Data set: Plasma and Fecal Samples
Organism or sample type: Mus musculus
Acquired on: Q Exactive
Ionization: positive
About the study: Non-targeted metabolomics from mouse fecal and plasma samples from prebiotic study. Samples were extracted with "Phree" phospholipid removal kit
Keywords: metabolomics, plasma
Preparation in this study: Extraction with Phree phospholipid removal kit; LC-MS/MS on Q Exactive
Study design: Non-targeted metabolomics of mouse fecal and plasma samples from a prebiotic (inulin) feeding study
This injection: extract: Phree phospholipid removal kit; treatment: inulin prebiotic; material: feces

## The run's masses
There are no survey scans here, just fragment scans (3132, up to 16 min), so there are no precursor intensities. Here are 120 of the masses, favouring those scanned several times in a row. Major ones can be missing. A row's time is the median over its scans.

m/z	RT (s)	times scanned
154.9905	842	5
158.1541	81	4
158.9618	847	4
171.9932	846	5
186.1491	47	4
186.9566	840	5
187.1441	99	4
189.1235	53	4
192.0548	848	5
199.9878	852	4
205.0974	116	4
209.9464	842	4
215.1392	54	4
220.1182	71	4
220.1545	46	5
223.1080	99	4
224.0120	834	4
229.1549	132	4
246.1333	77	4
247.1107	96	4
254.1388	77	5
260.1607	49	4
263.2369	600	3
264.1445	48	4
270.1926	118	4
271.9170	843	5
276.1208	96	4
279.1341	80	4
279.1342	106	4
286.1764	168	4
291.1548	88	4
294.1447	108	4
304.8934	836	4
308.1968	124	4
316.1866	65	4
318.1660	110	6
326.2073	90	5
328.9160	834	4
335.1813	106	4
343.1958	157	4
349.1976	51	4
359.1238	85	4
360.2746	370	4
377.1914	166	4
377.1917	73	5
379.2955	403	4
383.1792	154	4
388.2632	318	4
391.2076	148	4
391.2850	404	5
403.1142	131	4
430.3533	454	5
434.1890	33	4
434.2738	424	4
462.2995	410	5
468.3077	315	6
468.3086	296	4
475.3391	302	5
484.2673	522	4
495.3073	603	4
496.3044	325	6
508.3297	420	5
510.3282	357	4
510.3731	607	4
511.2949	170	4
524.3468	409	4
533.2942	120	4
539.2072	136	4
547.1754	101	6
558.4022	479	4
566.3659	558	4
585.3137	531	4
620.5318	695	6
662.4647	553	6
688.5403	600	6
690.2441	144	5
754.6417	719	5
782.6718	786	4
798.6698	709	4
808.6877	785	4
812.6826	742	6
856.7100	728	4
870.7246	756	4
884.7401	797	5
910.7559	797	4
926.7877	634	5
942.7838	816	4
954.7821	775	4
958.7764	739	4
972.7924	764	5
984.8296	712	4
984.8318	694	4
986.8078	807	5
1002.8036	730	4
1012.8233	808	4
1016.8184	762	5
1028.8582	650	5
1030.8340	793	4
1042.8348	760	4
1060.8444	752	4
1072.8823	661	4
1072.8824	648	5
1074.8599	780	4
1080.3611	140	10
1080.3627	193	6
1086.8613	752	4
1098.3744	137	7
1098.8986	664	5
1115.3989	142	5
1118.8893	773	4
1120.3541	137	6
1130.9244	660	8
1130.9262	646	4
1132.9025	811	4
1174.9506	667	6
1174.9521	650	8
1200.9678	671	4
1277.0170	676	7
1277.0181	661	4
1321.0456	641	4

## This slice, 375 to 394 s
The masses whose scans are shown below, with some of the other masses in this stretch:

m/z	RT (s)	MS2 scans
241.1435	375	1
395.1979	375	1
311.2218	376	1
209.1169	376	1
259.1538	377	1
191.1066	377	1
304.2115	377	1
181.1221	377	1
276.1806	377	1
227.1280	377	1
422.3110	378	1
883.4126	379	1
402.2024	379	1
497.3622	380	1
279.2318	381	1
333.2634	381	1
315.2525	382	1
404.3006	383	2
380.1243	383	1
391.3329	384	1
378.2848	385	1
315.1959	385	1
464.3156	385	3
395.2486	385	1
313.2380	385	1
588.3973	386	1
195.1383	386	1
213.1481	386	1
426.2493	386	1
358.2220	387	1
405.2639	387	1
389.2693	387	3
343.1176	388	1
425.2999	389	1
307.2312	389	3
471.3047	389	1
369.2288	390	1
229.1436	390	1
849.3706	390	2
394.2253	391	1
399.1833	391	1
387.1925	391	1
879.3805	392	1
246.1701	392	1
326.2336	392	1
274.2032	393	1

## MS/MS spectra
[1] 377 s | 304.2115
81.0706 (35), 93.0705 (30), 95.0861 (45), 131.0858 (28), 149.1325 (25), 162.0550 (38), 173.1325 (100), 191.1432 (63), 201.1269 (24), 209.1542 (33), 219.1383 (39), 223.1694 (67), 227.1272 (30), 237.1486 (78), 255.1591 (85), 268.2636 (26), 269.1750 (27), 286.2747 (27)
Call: Fragments: 255.1591 C14H23O4+, 237.1486 C14H21O3+, 223.1694 C14H23O2+, 173.1325 C13H17+. Composition C15H30NO5+; not identified further.

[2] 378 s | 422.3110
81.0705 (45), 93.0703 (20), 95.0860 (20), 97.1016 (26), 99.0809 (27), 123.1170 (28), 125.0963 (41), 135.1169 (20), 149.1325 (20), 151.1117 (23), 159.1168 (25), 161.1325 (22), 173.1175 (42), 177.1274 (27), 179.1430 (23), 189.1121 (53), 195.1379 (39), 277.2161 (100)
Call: Likely the lipid MG 18:1;O3 (C21H40O7, [M+NH4]+).

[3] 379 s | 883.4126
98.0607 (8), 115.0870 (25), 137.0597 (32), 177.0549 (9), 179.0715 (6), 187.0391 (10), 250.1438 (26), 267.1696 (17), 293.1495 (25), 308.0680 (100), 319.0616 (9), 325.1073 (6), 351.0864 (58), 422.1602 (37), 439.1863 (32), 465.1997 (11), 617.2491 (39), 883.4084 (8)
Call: Fragment formulas: 617.2491 C34H37N2O9+, 351.0864 C20H15O6+, 308.0680 C16H10N3O4+. Best ion formula, uncertain: C48H59N4O12+.

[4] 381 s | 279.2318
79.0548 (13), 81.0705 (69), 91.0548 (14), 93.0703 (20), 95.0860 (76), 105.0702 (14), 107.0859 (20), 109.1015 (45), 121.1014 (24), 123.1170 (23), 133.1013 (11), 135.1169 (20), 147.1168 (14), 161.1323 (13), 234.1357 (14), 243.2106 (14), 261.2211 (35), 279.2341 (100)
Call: Assigned ions: 109.1015 C8H13+, 95.0860 C7H11+, 81.0705 C6H9+. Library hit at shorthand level: FA 18:3 | C18H30O2 | [M+H]+. The chain is known only by its carbons and double bonds. Class: fatty acid.

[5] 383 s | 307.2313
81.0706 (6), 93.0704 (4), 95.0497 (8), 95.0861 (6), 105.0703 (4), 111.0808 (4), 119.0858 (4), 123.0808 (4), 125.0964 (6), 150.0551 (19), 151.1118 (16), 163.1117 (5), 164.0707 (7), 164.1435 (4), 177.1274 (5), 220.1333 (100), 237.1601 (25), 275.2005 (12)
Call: By mass alone: 95.0861 C7H11+, 95.0497 C6H7O+, 81.0706 C6H9+.

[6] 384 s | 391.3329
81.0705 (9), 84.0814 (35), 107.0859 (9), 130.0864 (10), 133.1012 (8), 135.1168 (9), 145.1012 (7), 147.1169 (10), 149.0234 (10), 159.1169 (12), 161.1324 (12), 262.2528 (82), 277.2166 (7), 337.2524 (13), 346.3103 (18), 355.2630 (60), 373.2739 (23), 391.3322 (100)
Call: By mass alone: 161.1324 C12H17+, 159.1169 C12H15+, 147.1169 C11H15+, 130.0864 C6H12NO2+, 84.0814 C5H10N+. Commonly read as 84.0814 (lysine or pipecolate immonium), though other structures fit.

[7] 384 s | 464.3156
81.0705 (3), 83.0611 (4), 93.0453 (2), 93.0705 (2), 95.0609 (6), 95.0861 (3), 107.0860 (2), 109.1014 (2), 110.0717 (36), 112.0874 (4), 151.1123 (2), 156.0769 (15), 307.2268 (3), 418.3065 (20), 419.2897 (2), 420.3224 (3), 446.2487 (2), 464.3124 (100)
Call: By mass alone: 156.0769 C6H10N3O2+, 110.0717 C5H8N3+, 95.0861 C7H11+, 95.0609 C5H7N2+, 83.0611 C4H7N2+. Commonly read as 110.0717 (histidine immonium), though other structures fit.

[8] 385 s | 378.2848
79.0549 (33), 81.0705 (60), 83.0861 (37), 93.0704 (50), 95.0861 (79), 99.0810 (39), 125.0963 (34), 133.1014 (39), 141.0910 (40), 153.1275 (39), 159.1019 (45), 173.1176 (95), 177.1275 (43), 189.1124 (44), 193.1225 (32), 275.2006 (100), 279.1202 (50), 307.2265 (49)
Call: Best ion formula, uncertain: C19H40NO6+. This ion alone may not settle the call.

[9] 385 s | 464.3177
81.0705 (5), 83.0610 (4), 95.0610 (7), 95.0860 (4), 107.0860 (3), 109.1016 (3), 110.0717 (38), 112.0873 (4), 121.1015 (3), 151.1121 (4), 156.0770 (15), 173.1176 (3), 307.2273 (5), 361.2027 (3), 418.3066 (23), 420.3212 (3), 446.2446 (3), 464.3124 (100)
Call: By mass alone: 156.0770 C6H10N3O2+, 110.0717 C5H8N3+, 95.0860 C7H11+, 95.0610 C5H7N2+, 81.0705 C6H9+. Commonly read as 110.0717 (histidine immonium), though other structures fit.

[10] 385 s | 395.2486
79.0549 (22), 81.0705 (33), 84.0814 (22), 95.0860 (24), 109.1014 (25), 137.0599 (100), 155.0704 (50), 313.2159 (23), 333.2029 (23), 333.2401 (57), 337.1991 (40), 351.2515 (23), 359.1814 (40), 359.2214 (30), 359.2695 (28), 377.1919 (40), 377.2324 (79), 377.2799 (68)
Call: By mass alone: 155.0704 C8H11O3+, 109.1014 C8H13+, 95.0860 C7H11+, 81.0705 C6H9+, 79.0549 C6H7+.

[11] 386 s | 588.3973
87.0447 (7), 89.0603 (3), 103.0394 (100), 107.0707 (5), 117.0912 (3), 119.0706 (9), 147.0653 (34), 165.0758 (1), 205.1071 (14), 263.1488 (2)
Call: Fragments: 205.1071 C9H17O5+, 147.0653 C6H11O4+, 103.0394 C4H7O3+. Best ion formula, uncertain: C27H58NO12+.

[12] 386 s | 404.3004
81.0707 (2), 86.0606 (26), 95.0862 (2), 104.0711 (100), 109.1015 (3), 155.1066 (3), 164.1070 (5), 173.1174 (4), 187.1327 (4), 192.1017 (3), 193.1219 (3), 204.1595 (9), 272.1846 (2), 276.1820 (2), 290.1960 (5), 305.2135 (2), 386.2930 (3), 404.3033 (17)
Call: Best ion formula, uncertain: C21H42NO6+. This ion alone may not settle the call.

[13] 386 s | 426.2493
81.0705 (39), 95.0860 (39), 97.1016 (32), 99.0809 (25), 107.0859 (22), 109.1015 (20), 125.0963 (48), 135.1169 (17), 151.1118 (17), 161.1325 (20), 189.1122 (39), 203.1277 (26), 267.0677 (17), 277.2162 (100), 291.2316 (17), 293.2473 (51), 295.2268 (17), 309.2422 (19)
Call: Best ion formula, uncertain: C22H36NO7+. This spectrum alone may not be enough to confirm it.

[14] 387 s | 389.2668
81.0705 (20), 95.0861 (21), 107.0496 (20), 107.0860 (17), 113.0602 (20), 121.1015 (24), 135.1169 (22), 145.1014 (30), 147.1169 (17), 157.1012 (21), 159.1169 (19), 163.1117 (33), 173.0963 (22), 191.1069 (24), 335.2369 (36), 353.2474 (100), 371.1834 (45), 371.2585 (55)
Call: Composition C24H37O4+; not identified further. Likely class: Steroids and steroid derivatives. A better scan would help confirm this.

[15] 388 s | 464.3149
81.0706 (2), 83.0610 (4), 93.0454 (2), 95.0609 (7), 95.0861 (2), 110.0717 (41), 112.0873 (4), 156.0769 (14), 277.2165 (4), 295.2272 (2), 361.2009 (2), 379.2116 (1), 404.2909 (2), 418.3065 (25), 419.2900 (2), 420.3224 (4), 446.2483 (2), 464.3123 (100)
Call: By mass alone: 156.0769 C6H10N3O2+, 112.0873 C5H10N3+, 110.0717 C5H8N3+, 95.0609 C5H7N2+, 83.0610 C4H7N2+. Commonly read as 110.0717 (histidine immonium), though other structures fit.

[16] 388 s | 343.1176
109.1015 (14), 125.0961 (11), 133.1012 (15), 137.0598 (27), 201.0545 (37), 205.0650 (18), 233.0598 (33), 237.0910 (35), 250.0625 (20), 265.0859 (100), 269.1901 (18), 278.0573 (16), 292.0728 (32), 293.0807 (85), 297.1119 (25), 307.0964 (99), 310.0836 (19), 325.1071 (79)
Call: Assigned ions: 325.1071 C19H17O5+, 307.0964 C19H15O4+, 293.0807 C18H13O4+, 265.0859 C17H13O3+, 237.0910 C16H13O2+, 201.0545 C12H9O3+. Composition C19H19O6+; not identified further.

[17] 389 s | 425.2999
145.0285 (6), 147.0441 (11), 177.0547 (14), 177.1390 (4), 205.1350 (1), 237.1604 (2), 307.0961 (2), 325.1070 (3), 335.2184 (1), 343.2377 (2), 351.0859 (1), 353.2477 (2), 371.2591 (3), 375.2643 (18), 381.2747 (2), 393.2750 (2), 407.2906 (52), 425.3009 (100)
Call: Likely formula C23H40N2O5 ([M+H]+, ion C23H41N2O5+). Likely class: Carboxylic acids and derivatives. A better scan would help confirm this.

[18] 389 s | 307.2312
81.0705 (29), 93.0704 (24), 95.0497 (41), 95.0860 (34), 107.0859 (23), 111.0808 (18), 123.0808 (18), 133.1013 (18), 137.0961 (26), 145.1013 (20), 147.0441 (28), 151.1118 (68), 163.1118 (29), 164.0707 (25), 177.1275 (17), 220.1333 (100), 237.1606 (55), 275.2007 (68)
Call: By mass alone: 107.0859 C8H11+, 95.0860 C7H11+, 95.0497 C6H7O+, 93.0704 C7H9+, 81.0705 C6H9+.

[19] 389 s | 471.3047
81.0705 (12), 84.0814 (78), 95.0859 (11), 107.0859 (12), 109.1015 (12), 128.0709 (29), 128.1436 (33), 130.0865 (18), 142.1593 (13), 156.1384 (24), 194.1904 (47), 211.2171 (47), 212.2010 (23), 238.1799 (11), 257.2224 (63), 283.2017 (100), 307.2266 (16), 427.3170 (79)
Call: Best ion formula, uncertain: C24H43N2O7+. A better scan would help confirm this.

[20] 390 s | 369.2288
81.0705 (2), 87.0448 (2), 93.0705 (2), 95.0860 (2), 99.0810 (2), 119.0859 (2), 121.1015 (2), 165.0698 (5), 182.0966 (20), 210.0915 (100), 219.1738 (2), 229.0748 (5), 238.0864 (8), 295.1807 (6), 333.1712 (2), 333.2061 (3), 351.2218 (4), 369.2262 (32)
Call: Fragment formulas: 210.0915 C14H12NO+, 182.0966 C13H12N+. Best ion formula, uncertain: C21H29N4O2+.

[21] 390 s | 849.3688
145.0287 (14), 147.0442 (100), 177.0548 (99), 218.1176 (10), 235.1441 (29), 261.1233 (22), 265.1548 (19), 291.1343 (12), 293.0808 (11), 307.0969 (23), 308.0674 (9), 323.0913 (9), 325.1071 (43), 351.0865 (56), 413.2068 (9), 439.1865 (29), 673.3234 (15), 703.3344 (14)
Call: Peaks explained: 351.0865 C20H15O6+, 177.0548 C10H9O3+, 147.0442 C9H7O2+. Likely formula C47H52N4O11 ([M+H]+, ion C47H53N4O11+).

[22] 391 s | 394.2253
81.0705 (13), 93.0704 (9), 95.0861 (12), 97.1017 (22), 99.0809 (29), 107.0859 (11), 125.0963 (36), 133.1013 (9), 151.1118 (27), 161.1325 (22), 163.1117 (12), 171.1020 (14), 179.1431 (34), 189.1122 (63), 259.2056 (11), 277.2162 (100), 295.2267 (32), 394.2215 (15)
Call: By mass alone: 161.1325 C12H17+, 151.1118 C10H15O+, 125.0963 C8H13O+, 99.0809 C6H11O+, 97.1017 C7H13+.

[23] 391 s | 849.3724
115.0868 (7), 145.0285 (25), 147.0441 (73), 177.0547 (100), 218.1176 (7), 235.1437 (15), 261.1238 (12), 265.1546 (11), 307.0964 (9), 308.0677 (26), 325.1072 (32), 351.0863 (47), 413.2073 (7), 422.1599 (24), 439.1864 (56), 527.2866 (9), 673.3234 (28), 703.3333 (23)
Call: Fragment formulas: 177.0547 C10H9O3+, 147.0441 C9H7O2+. Likely formula C47H52N4O11 ([M+H]+, ion C47H53N4O11+).

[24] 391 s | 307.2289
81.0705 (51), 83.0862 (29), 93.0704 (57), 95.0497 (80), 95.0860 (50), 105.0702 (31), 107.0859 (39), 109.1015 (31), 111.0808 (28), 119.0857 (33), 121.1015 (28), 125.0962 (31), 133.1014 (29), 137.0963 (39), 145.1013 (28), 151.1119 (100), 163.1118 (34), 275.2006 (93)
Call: By mass alone: 107.0859 C8H11+, 95.0860 C7H11+, 95.0497 C6H7O+, 93.0704 C7H9+, 81.0705 C6H9+.

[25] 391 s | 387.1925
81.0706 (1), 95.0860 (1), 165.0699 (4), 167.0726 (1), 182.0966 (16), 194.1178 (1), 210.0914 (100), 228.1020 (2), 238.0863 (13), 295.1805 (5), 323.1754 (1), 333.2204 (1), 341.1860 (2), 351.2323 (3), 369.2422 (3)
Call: Formula candidates: C21H27N2O5+ 0.54. Top candidate: [M+H]+ of C21H26N2O5. Under C21H27N2O5+: fragments: 238.0863 C15H12NO2+, 210.0914 C14H12NO+, 182.0966 C13H12N+.

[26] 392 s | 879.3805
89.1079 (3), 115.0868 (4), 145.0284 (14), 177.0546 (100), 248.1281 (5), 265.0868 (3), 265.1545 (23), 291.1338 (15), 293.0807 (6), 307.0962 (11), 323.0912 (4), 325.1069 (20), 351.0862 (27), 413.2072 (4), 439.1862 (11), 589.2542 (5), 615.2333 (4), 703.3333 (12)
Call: Peaks explained: 351.0862 C20H15O6+, 325.1069 C19H17O5+, 265.1545 C14H21N2O3+, 177.0546 C10H9O3+. Likely formula C48H54N4O12 ([M+H]+, ion C48H55N4O12+).

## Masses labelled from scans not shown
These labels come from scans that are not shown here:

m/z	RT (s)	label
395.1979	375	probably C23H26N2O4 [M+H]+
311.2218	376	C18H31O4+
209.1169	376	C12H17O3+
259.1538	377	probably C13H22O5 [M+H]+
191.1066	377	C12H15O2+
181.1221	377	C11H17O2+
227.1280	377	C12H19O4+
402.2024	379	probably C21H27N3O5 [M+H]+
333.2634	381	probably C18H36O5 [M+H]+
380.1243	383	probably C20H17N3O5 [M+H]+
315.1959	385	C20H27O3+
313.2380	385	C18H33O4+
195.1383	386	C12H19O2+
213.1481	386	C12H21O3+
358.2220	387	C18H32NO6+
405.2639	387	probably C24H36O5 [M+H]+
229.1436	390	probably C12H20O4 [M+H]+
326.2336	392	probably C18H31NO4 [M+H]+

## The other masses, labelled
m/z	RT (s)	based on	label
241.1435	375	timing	probably [M+H-H2O]+ of the molecule that gives 259.1538 (C13H22O5)
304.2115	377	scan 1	C15H30NO5+
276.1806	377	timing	probably [M+NH4]+ of the molecule that gives 259.1538 (C13H22O5)
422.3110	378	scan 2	likely MG 18:1;O3, C21H40O7 [M+NH4]+
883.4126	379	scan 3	tentatively C48H59N4O12+
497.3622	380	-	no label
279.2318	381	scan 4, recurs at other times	putatively FA 18:3, C18H30O2 [M+H]+ (perhaps background, or a peak's tail)
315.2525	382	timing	probably [M+H-H2O]+ of the molecule that gives 333.2634 (C18H36O5)
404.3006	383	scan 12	tentatively C21H42NO6+
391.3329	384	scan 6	no label
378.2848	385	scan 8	tentatively C19H40NO6+
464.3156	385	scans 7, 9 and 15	no label
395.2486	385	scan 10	no label
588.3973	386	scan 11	tentatively C27H58NO12+
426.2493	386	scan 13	tentatively C22H36NO7+
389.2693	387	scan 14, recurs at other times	probably C24H37O4+ (perhaps background, or a peak's tail)
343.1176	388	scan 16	C19H19O6+
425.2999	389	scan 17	probably C23H40N2O5 [M+H]+
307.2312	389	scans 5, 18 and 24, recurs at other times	no label (perhaps background, or a peak's tail)
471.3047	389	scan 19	tentatively C24H43N2O7+
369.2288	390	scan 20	tentatively C21H29N4O2+
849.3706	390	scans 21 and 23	probably C47H52N4O11 [M+H]+
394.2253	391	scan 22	no label
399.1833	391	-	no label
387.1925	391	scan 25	no label
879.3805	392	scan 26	probably C48H54N4O12 [M+H]+
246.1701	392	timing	probably [M+NH4]+ of the molecule that gives 229.1436 (C12H20O4)
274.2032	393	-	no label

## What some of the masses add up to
- At 377 s, 3 masses probably come from one molecule, C13H22O5: 259.1538 [M+H]+, 276.1806 [M+NH4]+ and 241.1435 [M+H-H2O]+.
- At 381 s, 2 masses probably come from one molecule, C18H36O5: 333.2634 [M+H]+ and 315.2525 [M+H-H2O]+.
- At 390 s, 2 masses probably come from one molecule, C12H20O4: 229.1436 [M+H]+ and 246.1701 [M+NH4]+.